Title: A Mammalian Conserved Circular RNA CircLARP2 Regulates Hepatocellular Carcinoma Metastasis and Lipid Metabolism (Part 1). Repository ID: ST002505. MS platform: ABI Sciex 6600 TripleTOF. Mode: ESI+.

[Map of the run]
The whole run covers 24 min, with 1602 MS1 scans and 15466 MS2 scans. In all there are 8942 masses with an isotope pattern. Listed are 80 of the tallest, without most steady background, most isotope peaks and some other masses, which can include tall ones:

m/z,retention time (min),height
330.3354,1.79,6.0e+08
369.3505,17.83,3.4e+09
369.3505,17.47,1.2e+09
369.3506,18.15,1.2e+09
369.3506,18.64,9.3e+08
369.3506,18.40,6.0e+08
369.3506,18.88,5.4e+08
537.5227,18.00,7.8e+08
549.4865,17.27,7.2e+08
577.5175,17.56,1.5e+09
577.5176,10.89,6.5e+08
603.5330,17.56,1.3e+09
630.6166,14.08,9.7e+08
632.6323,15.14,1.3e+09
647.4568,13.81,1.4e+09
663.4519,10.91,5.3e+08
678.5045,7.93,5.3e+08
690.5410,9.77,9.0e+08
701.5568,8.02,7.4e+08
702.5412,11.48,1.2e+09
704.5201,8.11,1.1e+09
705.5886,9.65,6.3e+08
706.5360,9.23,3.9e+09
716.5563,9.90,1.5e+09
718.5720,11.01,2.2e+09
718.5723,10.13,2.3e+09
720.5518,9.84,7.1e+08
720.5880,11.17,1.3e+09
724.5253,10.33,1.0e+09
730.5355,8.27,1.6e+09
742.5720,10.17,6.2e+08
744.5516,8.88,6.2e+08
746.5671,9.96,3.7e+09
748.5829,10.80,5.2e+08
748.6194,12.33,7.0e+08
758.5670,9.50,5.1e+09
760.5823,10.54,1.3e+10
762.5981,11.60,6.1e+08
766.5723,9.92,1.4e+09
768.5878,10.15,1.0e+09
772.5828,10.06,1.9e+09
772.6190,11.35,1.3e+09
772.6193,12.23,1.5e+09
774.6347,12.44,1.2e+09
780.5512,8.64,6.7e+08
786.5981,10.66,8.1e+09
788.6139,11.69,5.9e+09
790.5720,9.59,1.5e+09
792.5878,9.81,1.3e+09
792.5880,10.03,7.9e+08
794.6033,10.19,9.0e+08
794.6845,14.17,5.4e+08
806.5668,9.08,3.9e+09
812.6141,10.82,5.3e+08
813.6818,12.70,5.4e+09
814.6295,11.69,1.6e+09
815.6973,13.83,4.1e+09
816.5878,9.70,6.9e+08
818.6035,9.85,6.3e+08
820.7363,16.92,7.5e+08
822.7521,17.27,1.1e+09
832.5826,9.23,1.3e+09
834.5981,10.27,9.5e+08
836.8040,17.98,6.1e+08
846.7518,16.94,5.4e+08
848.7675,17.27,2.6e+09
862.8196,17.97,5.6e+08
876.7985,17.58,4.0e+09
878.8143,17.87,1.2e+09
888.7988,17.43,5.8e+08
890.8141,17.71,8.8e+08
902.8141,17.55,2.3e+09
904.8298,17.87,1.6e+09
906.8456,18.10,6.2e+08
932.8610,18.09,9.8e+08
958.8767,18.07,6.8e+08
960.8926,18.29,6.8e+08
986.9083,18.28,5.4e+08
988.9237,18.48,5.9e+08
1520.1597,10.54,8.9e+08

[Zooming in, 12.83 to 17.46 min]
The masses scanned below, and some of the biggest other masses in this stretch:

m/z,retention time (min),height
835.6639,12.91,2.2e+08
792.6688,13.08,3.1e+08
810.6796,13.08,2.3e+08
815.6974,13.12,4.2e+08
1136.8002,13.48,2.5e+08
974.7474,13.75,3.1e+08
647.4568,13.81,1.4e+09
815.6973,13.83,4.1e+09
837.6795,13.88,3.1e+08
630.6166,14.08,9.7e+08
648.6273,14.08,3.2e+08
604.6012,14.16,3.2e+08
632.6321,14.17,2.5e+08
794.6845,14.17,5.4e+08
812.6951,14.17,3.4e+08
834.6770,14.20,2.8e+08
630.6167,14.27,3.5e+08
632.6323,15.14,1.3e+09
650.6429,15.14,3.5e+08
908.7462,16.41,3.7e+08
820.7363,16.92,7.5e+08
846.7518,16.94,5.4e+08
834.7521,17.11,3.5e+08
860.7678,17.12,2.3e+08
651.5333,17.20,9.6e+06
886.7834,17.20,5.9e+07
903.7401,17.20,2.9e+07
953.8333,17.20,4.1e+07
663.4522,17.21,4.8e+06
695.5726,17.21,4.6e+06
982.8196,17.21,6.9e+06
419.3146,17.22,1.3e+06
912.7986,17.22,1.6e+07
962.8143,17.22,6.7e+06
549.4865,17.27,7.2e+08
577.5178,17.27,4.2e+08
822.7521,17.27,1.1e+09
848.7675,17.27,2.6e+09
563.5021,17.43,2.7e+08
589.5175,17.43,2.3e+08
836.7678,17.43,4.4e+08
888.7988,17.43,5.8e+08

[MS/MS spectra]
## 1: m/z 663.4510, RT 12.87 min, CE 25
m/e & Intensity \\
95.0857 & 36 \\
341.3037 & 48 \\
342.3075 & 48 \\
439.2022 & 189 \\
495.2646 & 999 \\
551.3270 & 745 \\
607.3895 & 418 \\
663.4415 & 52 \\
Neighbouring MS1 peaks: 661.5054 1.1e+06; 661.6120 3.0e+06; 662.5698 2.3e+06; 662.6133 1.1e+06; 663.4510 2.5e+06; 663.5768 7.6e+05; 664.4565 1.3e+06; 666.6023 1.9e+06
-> [M+H]+, C42H63O4P, CC(C)(C)c1ccc(OP(=O)(Oc2ccc(C(C)(C)C)cc2C(C)(C)C)Oc2ccc(C(C)(C)C)cc2C(C)(C)C)c(C(C)(C)C)c1, Tris(2,4-di-tert-butylphenyl)phosphate [level 2] Isomers are not excluded.
Annotated peaks:
  439.2022 = C26H32O4P+
  495.2646 = C30H40O4P+
  551.3270 = C34H48O4P+
  607.3895 = C38H56O4P+ (C4H8 lost)

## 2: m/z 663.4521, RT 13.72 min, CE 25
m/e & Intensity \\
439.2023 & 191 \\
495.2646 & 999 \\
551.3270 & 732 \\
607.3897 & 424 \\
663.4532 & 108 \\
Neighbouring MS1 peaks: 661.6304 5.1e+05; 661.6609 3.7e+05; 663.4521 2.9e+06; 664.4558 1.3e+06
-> Level 2: Tris(2,4-di-tert-butylphenyl)phosphate | C42H63O4P | [M+H]+ | CC(C)(C)c1ccc(OP(=O)(Oc2ccc(C(C)(C)C)cc2C(C)(C)C)Oc2ccc(C(C)(C)C)cc2C(C)(C)C)c(C(C)(C)C)c1 Stereochemistry is not determined.
Annotated peaks:
  439.2023 = C26H32O4P+
  495.2646 = C30H40O4P+
  551.3270 = C34H48O4P+
  607.3897 = C38H56O4P+ (C4H8 lost)
  663.4532 = precursor

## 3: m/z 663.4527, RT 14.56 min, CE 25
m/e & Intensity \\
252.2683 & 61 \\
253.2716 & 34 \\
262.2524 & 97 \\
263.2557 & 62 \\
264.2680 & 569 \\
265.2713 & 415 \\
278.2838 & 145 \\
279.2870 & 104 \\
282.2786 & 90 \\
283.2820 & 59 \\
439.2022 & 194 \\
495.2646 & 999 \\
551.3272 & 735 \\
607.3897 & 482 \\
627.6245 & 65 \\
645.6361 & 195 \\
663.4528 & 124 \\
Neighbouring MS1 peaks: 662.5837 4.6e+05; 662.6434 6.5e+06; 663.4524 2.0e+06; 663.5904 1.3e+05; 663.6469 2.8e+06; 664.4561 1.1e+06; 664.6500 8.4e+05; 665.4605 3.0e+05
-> Tentatively Tris(2,4-di-tert-butylphenyl)phosphate, CC(C)(C)c1ccc(OP(=O)(Oc2ccc(C(C)(C)C)cc2C(C)(C)C)Oc2ccc(C(C)(C)C)cc2C(C)(C)C)c(C(C)(C)C)c1 or a related isomer (C42H63O4P, [M+H]+). This scan alone may not settle the call. Estimated probability 0.54. The spectrum may be mixed.
Annotated peaks:
  439.2022 = C26H32O4P+
  495.2646 = C30H40O4P+
  551.3272 = C34H48O4P+
  607.3897 = C38H56O4P+ (C4H8 lost)
  663.4528 = precursor
Structure candidates for C42H63O4P [M+H]+, most likely first:
  Tris(2,4-di-tert-butylphenyl)phosphate, CC(C)(C)c1ccc(OP(=O)(Oc2ccc(C(C)(C)C)cc2C(C)(C)C)Oc2ccc(C(C)(C)C)cc2C(C)(C)C)c(C(C)(C)C)c1: 19%
  tris(2,5-ditert-butylphenyl) phosphate, CC(C)(C)c1ccc(C(C)(C)C)c(OP(=O)(Oc2cc(C(C)(C)C)ccc2C(C)(C)C)Oc2cc(C(C)(C)C)ccc2C(C)(C)C)c1: 3%
  other: 78%

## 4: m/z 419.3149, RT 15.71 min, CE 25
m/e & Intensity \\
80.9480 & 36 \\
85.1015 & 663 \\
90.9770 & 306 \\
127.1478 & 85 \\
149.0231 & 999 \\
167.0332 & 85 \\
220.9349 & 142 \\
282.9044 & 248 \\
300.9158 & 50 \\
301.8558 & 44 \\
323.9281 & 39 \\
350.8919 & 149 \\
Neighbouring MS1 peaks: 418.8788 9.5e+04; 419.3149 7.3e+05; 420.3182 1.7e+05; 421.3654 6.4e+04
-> Tentatively Diisononyl phthalate, CC(C)CCCCCCOC(=O)c1ccccc1C(=O)OCCCCCCC(C)C or a related isomer (C26H42O4, [M+H]+). Estimated probability 0.61. Likely class: Benzene and substituted derivatives.
Annotated peaks:
  85.1015 = C6H13+
  127.1478 = C9H19+
  149.0231 = C8H5O3+
  167.0332 = C8H7O4+

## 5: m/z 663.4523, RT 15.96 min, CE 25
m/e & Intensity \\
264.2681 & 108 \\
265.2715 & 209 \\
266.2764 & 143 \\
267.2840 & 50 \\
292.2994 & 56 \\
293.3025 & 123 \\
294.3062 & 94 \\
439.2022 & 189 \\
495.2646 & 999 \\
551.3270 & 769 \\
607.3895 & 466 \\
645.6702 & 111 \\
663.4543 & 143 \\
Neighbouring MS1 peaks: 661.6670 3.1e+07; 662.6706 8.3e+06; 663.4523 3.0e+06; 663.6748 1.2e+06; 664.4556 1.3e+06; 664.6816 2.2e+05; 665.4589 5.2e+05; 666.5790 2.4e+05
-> Tentative composition C42H64O4P+. The call may need more than this one scan. Estimated probability 0.75.
Annotated peaks:
  439.2022 = C26H32O4P+
  495.2646 = C30H40O4P+
  551.3270 = C34H48O4P+
  607.3895 = C38H56O4P+ (C4H8 lost)
  663.4543 = precursor
Structure candidates for C42H63O4P [M+H]+, most likely first:
  Tris(2,4-di-tert-butylphenyl)phosphate, CC(C)(C)c1ccc(OP(=O)(Oc2ccc(C(C)(C)C)cc2C(C)(C)C)Oc2ccc(C(C)(C)C)cc2C(C)(C)C)c(C(C)(C)C)c1: 36%
  tris(3,5-ditert-butylphenyl) phosphate, CC(C)(C)c1cc(OP(=O)(Oc2cc(C(C)(C)C)cc(C(C)(C)C)c2)Oc2cc(C(C)(C)C)cc(C(C)(C)C)c2)cc(C(C)(C)C)c1: 8%
  other: 56%

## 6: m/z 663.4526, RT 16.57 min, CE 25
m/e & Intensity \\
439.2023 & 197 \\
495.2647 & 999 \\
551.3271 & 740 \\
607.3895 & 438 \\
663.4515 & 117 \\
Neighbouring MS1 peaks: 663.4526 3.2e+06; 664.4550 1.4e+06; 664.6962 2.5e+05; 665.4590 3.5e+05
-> [M+H]+ of Tris(2,4-di-tert-butylphenyl)phosphate (C42H63O4P); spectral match. CC(C)(C)c1ccc(OP(=O)(Oc2ccc(C(C)(C)C)cc2C(C)(C)C)Oc2ccc(C(C)(C)C)cc2C(C)(C)C)c(C(C)(C)C)c1 Isomers are not excluded.
Annotated peaks:
  439.2023 = C26H32O4P+
  495.2647 = C30H40O4P+
  551.3271 = C34H48O4P+
  607.3895 = C38H56O4P+ (C4H8 lost)
  663.4515 = precursor

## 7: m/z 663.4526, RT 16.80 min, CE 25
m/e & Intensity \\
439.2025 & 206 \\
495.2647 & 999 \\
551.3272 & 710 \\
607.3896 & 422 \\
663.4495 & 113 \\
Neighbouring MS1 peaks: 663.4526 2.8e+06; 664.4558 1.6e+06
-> Putatively Tris(2,4-di-tert-butylphenyl)phosphate (C42H63O4P, [M+H]+): CC(C)(C)c1ccc(OP(=O)(Oc2ccc(C(C)(C)C)cc2C(C)(C)C)Oc2ccc(C(C)(C)C)cc2C(C)(C)C)c(C(C)(C)C)c1 Isomers are not excluded.
Annotated peaks:
  439.2025 = C26H32O4P+
  495.2647 = C30H40O4P+
  551.3272 = C34H48O4P+
  607.3896 = C38H56O4P+ (C4H8 lost)
  663.4495 = precursor

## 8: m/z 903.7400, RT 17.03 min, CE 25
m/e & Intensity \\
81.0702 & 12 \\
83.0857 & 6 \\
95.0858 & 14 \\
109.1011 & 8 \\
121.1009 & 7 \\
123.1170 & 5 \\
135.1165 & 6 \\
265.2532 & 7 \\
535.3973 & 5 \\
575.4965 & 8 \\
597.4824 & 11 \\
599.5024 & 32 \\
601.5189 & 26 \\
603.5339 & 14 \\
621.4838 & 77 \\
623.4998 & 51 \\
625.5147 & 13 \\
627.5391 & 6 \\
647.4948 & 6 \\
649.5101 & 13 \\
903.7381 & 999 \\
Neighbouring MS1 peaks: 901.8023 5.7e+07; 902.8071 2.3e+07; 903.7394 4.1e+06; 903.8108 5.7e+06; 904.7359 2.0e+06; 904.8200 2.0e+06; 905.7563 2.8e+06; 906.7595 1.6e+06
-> Likely formula C57H100O6 ([M+Na]+, ion C57H100NaO6+). Estimated probability 0.92. Likely class: Glycerolipids.
Annotated peaks:
  81.0702 = C6H9+
  83.0857 = C6H11+
  95.0858 = C7H11+
  109.1011 = C8H13+
  121.1009 = C9H13+
  123.1170 = C9H15+
  135.1165 = C10H15+
  265.2532 = C18H33O+
  535.3973 = C30H56NaO6+
  601.5189 = C39H69O4+
  621.4838 = C39H66NaO4+
  623.4998 = C39H68NaO4+
  903.7381 = precursor

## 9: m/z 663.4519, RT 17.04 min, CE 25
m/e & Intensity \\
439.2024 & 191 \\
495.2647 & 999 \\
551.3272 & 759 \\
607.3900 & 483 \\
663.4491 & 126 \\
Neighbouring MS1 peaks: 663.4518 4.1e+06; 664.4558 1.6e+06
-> Putatively Tris(2,4-di-tert-butylphenyl)phosphate (C42H63O4P, [M+H]+): CC(C)(C)c1ccc(OP(=O)(Oc2ccc(C(C)(C)C)cc2C(C)(C)C)Oc2ccc(C(C)(C)C)cc2C(C)(C)C)c(C(C)(C)C)c1 Stereochemistry is not determined.
Annotated peaks:
  439.2024 = C26H32O4P+
  495.2647 = C30H40O4P+
  551.3272 = C34H48O4P+
  607.3900 = C38H56O4P+ (C4H8 lost)
  663.4491 = precursor

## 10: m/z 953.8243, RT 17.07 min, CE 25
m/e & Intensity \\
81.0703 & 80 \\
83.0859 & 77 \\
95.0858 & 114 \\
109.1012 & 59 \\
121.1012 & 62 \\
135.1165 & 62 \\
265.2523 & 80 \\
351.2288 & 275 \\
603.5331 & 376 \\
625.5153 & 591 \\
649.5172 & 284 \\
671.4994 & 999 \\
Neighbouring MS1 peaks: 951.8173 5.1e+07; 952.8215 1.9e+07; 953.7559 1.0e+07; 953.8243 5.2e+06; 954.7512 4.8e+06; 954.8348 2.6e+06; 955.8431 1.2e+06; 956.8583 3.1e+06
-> Tentative composition C60H109N2O6+. This ion alone may not settle the call. Estimated probability 0.80. The spectrum may be mixed.
Annotated peaks:
  81.0703 = C6H9+
  83.0859 = C6H11+
  95.0858 = C7H11+
  109.1012 = C8H13+
  121.1012 = C9H13+
  135.1165 = C10H15+
  265.2523 = C18H33O+
  351.2288 = C19H31N2O4+
  603.5331 = C39H71O4+
  625.5153 = C36H69N2O6+
  649.5172 = C38H69N2O6+
  671.4994 = C40H67N2O6+

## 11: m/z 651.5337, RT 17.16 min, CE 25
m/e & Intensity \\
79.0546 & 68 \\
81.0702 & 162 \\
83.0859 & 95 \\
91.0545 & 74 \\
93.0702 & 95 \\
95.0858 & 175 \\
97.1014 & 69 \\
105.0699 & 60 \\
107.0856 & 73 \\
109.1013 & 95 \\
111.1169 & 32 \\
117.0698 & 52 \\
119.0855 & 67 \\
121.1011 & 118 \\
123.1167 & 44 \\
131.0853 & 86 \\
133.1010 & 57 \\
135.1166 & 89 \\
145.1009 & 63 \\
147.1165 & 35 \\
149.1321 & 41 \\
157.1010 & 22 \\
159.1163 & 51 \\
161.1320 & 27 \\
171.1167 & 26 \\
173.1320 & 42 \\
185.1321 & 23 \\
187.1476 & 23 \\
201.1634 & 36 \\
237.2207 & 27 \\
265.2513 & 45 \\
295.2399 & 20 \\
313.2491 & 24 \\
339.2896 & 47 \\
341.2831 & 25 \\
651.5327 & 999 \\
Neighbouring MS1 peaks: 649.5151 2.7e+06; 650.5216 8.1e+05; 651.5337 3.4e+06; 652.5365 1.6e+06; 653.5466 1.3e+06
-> Likely formula C43H72O5 ([M+H-H2O]+, ion C43H71O4+). Estimated probability 0.88.
Annotated peaks:
  79.0546 = C6H7+
  81.0702 = C6H9+
  83.0859 = C6H11+
  91.0545 = C7H7+
  93.0702 = C7H9+
  95.0858 = C7H11+
  97.1014 = C7H13+
  105.0699 = C8H9+
  107.0856 = C8H11+
  109.1013 = C8H13+
  111.1169 = C8H15+
  117.0698 = C9H9+
  119.0855 = C9H11+
  121.1011 = C9H13+
  123.1167 = C9H15+
  131.0853 = C10H11+
  133.1010 = C10H13+
  135.1166 = C10H15+
  145.1009 = C11H13+
  147.1165 = C11H15+
  149.1321 = C11H17+
  157.1010 = C12H13+
  159.1163 = C12H15+
  161.1320 = C12H17+
  171.1167 = C13H15+
  173.1320 = C13H17+
  185.1321 = C14H17+
  187.1476 = C14H19+
  201.1634 = C15H21+
  237.2207 = C16H29O+
  339.2896 = C21H39O3+
  341.2831 = C24H37O+
  651.5327 = precursor

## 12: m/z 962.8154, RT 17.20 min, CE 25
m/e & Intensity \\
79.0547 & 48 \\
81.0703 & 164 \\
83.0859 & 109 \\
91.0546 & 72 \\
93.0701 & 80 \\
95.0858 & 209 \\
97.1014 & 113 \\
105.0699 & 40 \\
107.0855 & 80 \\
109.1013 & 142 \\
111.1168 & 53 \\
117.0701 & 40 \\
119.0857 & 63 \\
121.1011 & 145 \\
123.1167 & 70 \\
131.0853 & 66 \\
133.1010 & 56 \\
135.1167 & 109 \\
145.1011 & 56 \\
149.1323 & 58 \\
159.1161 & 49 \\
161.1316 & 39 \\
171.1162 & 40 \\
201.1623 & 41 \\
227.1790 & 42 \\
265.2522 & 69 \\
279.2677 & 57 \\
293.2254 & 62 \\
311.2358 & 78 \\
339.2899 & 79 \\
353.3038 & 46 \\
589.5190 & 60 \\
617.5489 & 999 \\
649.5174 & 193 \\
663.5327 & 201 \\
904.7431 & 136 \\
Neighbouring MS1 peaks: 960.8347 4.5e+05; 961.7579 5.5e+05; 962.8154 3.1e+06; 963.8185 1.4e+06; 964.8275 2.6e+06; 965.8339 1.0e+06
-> Tentative composition C60H109NNaO6+. This ion alone may not settle the call. Estimated probability 0.78.
Annotated peaks:
  79.0547 = C6H7+
  81.0703 = C6H9+
  83.0859 = C6H11+
  91.0546 = C7H7+
  93.0701 = C7H9+
  95.0858 = C7H11+
  97.1014 = C7H13+
  105.0699 = C8H9+
  107.0855 = C8H11+
  109.1013 = C8H13+
  111.1168 = C8H15+
  117.0701 = C9H9+
  119.0857 = C9H11+
  121.1011 = C9H13+
  123.1167 = C9H15+
  131.0853 = C10H11+
  133.1010 = C10H13+
  135.1167 = C10H15+
  145.1011 = C11H13+
  149.1323 = C11H17+
  159.1161 = C12H15+
  227.1790 = C17H23+
  265.2522 = C18H33O+
  279.2677 = C19H35O+
  339.2899 = C21H39O3+
  353.3038 = C20H42NaO3+
  589.5190 = C38H69O4+
  649.5174 = C41H70NaO4+
  663.5327 = C42H72NaO4+

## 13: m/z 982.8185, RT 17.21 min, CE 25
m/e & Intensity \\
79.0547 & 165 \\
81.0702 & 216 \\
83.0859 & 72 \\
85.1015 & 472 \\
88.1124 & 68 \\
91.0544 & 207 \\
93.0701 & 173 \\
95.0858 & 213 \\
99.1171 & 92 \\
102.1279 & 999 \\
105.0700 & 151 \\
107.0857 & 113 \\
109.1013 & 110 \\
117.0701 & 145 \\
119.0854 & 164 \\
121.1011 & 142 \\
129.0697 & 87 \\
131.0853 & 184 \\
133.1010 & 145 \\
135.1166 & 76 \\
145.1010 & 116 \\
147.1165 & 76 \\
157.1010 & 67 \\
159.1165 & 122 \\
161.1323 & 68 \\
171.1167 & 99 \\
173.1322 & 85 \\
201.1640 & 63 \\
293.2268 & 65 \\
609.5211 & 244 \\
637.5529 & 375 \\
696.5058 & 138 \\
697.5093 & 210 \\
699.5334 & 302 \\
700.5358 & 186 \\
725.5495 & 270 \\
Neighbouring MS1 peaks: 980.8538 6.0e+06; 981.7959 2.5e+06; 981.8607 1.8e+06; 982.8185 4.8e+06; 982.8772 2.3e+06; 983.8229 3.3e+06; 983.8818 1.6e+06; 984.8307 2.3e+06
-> Tentative composition C60H113KNO6+. This ion alone may not settle the call. Estimated probability 0.80.
Annotated peaks:
  79.0547 = C6H7+
  81.0702 = C6H9+
  83.0859 = C6H11+
  85.1015 = C6H13+
  88.1124 = C5H14N+
  91.0544 = C7H7+
  93.0701 = C7H9+
  95.0858 = C7H11+
  99.1171 = C7H15+
  102.1279 = C6H16N+
  105.0700 = C8H9+
  107.0857 = C8H11+
  109.1013 = C8H13+
  117.0701 = C9H9+
  119.0854 = C9H11+
  121.1011 = C9H13+
  129.0697 = C10H9+
  131.0853 = C10H11+
  133.1010 = C10H13+
  135.1166 = C10H15+
  145.1010 = C11H13+
  147.1165 = C11H15+
  157.1010 = C12H13+
  159.1165 = C12H15+
  161.1323 = C12H17+
  171.1167 = C13H15+
  173.1322 = C13H17+
  201.1640 = C15H21+
  293.2268 = C22H29+
  609.5211 = C36H74KO4+
  637.5529 = C38H78KO4+
  699.5334 = C42H76KO5+
  725.5495 = C44H78KO5+

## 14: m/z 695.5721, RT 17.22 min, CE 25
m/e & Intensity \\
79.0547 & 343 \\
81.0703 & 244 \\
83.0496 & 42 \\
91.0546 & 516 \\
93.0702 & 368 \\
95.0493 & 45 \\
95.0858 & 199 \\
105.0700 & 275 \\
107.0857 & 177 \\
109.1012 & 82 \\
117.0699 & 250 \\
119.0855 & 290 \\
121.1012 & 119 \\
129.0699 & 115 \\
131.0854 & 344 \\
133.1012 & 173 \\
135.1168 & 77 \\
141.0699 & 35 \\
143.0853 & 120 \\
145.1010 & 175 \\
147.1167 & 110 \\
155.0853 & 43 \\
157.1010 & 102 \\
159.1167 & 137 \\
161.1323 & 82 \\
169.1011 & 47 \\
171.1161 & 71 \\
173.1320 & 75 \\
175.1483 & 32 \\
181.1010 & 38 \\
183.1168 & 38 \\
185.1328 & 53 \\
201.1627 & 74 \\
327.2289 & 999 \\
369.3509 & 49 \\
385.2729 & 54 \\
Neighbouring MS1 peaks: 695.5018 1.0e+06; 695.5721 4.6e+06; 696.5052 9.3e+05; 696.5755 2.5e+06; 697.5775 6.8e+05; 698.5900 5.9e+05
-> Likely the lipid CE 20:4 (C47H76O2, [M+Na]+). This scan alone may not settle the call. Estimated probability 0.75.
Annotated peaks:
  79.0547 = C6H7+
  81.0703 = C6H9+
  83.0496 = C5H7O+
  91.0546 = C7H7+
  93.0702 = C7H9+
  95.0493 = C6H7O+
  95.0858 = C7H11+
  105.0700 = C8H9+
  107.0857 = C8H11+
  109.1012 = C8H13+
  117.0699 = C9H9+
  119.0855 = C9H11+
  121.1012 = C9H13+
  129.0699 = C10H9+
  131.0854 = C10H11+
  133.1012 = C10H13+
  135.1168 = C10H15+
  143.0853 = C11H11+
  145.1010 = C11H13+
  147.1167 = C11H15+
  155.0853 = C12H11+
  157.1010 = C12H13+
  159.1167 = C12H15+
  161.1323 = C12H17+
  169.1011 = C13H13+
  171.1161 = C13H15+
  173.1320 = C13H17+
  185.1328 = C14H17+
  327.2289 = C20H32NaO2+
  369.3509 = C27H45+

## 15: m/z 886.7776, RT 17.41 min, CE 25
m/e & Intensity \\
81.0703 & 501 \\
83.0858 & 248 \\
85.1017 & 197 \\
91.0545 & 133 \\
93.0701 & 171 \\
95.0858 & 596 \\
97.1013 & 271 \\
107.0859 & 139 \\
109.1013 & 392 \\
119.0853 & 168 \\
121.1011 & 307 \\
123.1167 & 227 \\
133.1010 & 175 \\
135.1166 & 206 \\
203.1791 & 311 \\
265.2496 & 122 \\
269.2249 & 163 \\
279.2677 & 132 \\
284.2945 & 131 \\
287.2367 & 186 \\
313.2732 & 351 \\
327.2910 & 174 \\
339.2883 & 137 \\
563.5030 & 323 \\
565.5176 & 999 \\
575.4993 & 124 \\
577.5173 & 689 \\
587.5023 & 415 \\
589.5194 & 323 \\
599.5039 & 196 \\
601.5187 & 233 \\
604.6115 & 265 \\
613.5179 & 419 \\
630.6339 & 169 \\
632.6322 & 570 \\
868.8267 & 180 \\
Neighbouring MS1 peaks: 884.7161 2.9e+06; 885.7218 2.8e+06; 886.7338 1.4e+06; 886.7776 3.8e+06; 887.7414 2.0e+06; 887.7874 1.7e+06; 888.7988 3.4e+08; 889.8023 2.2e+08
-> Fragments with one fitting formula: 135.1166 C10H15+, 133.1010 C10H13+, 123.1167 C9H15+, 121.1011 C9H13+, 119.0853 C9H11+, 109.1013 C8H13+, 107.0859 C8H11+, 97.1013 C7H13+, 95.0858 C7H11+, 93.0701 C7H9+, 91.0545 C7H7+, 85.1017 C6H13+, 83.0858 C6H11+, 81.0703 C6H9+.

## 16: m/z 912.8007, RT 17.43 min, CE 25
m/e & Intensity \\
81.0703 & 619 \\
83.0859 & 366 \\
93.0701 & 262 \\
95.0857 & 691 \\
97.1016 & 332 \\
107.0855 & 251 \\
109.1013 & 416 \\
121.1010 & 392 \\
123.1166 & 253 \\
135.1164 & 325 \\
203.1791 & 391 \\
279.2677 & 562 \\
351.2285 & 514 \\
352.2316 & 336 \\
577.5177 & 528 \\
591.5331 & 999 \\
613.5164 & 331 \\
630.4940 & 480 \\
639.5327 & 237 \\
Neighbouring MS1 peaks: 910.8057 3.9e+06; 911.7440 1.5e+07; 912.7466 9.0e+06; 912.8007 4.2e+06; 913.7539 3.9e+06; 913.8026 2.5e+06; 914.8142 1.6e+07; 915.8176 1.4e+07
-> Likely formula C58H102O6 ([M+NH4]+, ion C58H106NO6+). Estimated probability 0.81. The spectrum may be mixed.
Annotated peaks:
  81.0703 = C6H9+
  83.0859 = C6H11+
  93.0701 = C7H9+
  95.0857 = C7H11+
  97.1016 = C7H13+
  107.0855 = C8H11+
  109.1013 = C8H13+
  121.1010 = C9H13+
  123.1166 = C9H15+
  135.1164 = C10H15+
  203.1791 = C15H23+
  279.2677 = C19H35O+
  577.5177 = C37H69O4+
  591.5331 = C38H71O4+

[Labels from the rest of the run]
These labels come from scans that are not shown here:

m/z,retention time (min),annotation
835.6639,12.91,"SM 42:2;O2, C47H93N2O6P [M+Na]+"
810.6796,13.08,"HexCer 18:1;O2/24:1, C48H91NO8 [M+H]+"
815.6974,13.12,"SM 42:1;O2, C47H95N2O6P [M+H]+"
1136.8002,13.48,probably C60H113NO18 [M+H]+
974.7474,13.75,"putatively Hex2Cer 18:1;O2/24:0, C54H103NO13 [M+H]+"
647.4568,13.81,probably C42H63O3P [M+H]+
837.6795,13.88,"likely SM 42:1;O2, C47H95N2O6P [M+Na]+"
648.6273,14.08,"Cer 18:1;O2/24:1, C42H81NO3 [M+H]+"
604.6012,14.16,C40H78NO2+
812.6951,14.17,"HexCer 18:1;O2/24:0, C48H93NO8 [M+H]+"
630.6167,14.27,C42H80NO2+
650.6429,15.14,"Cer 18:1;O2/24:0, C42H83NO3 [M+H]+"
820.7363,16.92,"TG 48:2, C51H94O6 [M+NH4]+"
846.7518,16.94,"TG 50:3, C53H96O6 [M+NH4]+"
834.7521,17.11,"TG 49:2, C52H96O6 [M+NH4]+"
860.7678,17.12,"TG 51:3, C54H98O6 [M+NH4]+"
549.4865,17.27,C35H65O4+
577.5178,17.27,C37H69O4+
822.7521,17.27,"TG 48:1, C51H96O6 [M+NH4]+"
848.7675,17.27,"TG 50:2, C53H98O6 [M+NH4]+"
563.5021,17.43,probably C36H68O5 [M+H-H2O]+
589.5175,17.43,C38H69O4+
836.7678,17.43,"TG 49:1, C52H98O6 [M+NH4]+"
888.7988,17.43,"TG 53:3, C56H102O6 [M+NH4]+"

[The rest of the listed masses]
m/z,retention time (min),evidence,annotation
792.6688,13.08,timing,probably [M+H-H2O]+ of the molecule that gives 810.6796 (HexCer 18:1;O2/24:1)
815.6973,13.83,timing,probably [M+H]+ of the molecule that gives 837.6795 (likely SM 42:1;O2)
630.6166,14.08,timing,probably [M+H-H2O]+ of the molecule that gives 648.6273 (Cer 18:1;O2/24:1)
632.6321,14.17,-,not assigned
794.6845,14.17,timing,probably [M+H-H2O]+ of the molecule that gives 812.6951 (HexCer 18:1;O2/24:0)
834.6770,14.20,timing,probably [M+Na]+ of the molecule that gives 812.6951 (HexCer 18:1;O2/24:0)
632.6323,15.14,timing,probably [M+H-H2O]+ of the molecule that gives 650.6429 (Cer 18:1;O2/24:0)
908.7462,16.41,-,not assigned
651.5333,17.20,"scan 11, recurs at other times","probably C43H72O5 [M+H-H2O]+ (perhaps background, or a peak's tail)"
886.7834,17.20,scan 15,not assigned
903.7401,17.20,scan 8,probably C57H100O6 [M+Na]+
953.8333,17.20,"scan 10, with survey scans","probably an isotope peak of 952.8281, and not the ion that its scan alone suggests"
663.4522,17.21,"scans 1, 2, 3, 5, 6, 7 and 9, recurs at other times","putatively Tris(2,4-di-tert-butylphenyl)phosphate, C42H63O4P [M+H]+, usually a lab contaminant (perhaps background, or a peak's tail)"
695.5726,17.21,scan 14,"likely CE 20:4, C47H76O2 [M+Na]+"
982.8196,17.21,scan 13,tentatively C60H113KNO6+
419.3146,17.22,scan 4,"tentatively Diisononyl phthalate or an isomer, C26H42O4 [M+H]+, usually a lab contaminant"
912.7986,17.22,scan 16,probably C58H102O6 [M+NH4]+ (the spectrum may be mixed)
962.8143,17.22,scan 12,tentatively C60H109NNaO6+

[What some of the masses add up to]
- At 13.08 min, 2 masses probably come from one molecule, HexCer 18:1;O2/24:1 (C48H91NO8): 810.6796 [M+H]+ and 792.6688 [M+H-H2O]+.
- At 13.88 min, 2 masses probably come from one molecule, likely SM 42:1;O2 (C47H95N2O6P): 837.6795 [M+Na]+ and 815.6973 [M+H]+.
- At 14.08 min, 2 masses probably come from one molecule, Cer 18:1;O2/24:1 (C42H81NO3): 648.6273 [M+H]+ and 630.6166 [M+H-H2O]+.
- At 14.17 min, 3 masses probably come from one molecule, HexCer 18:1;O2/24:0 (C48H93NO8): 812.6951 [M+H]+, 834.6770 [M+Na]+ and 794.6845 [M+H-H2O]+.
- At 15.14 min, 2 masses probably come from one molecule, Cer 18:1;O2/24:0 (C42H83NO3): 650.6429 [M+H]+ and 632.6323 [M+H-H2O]+.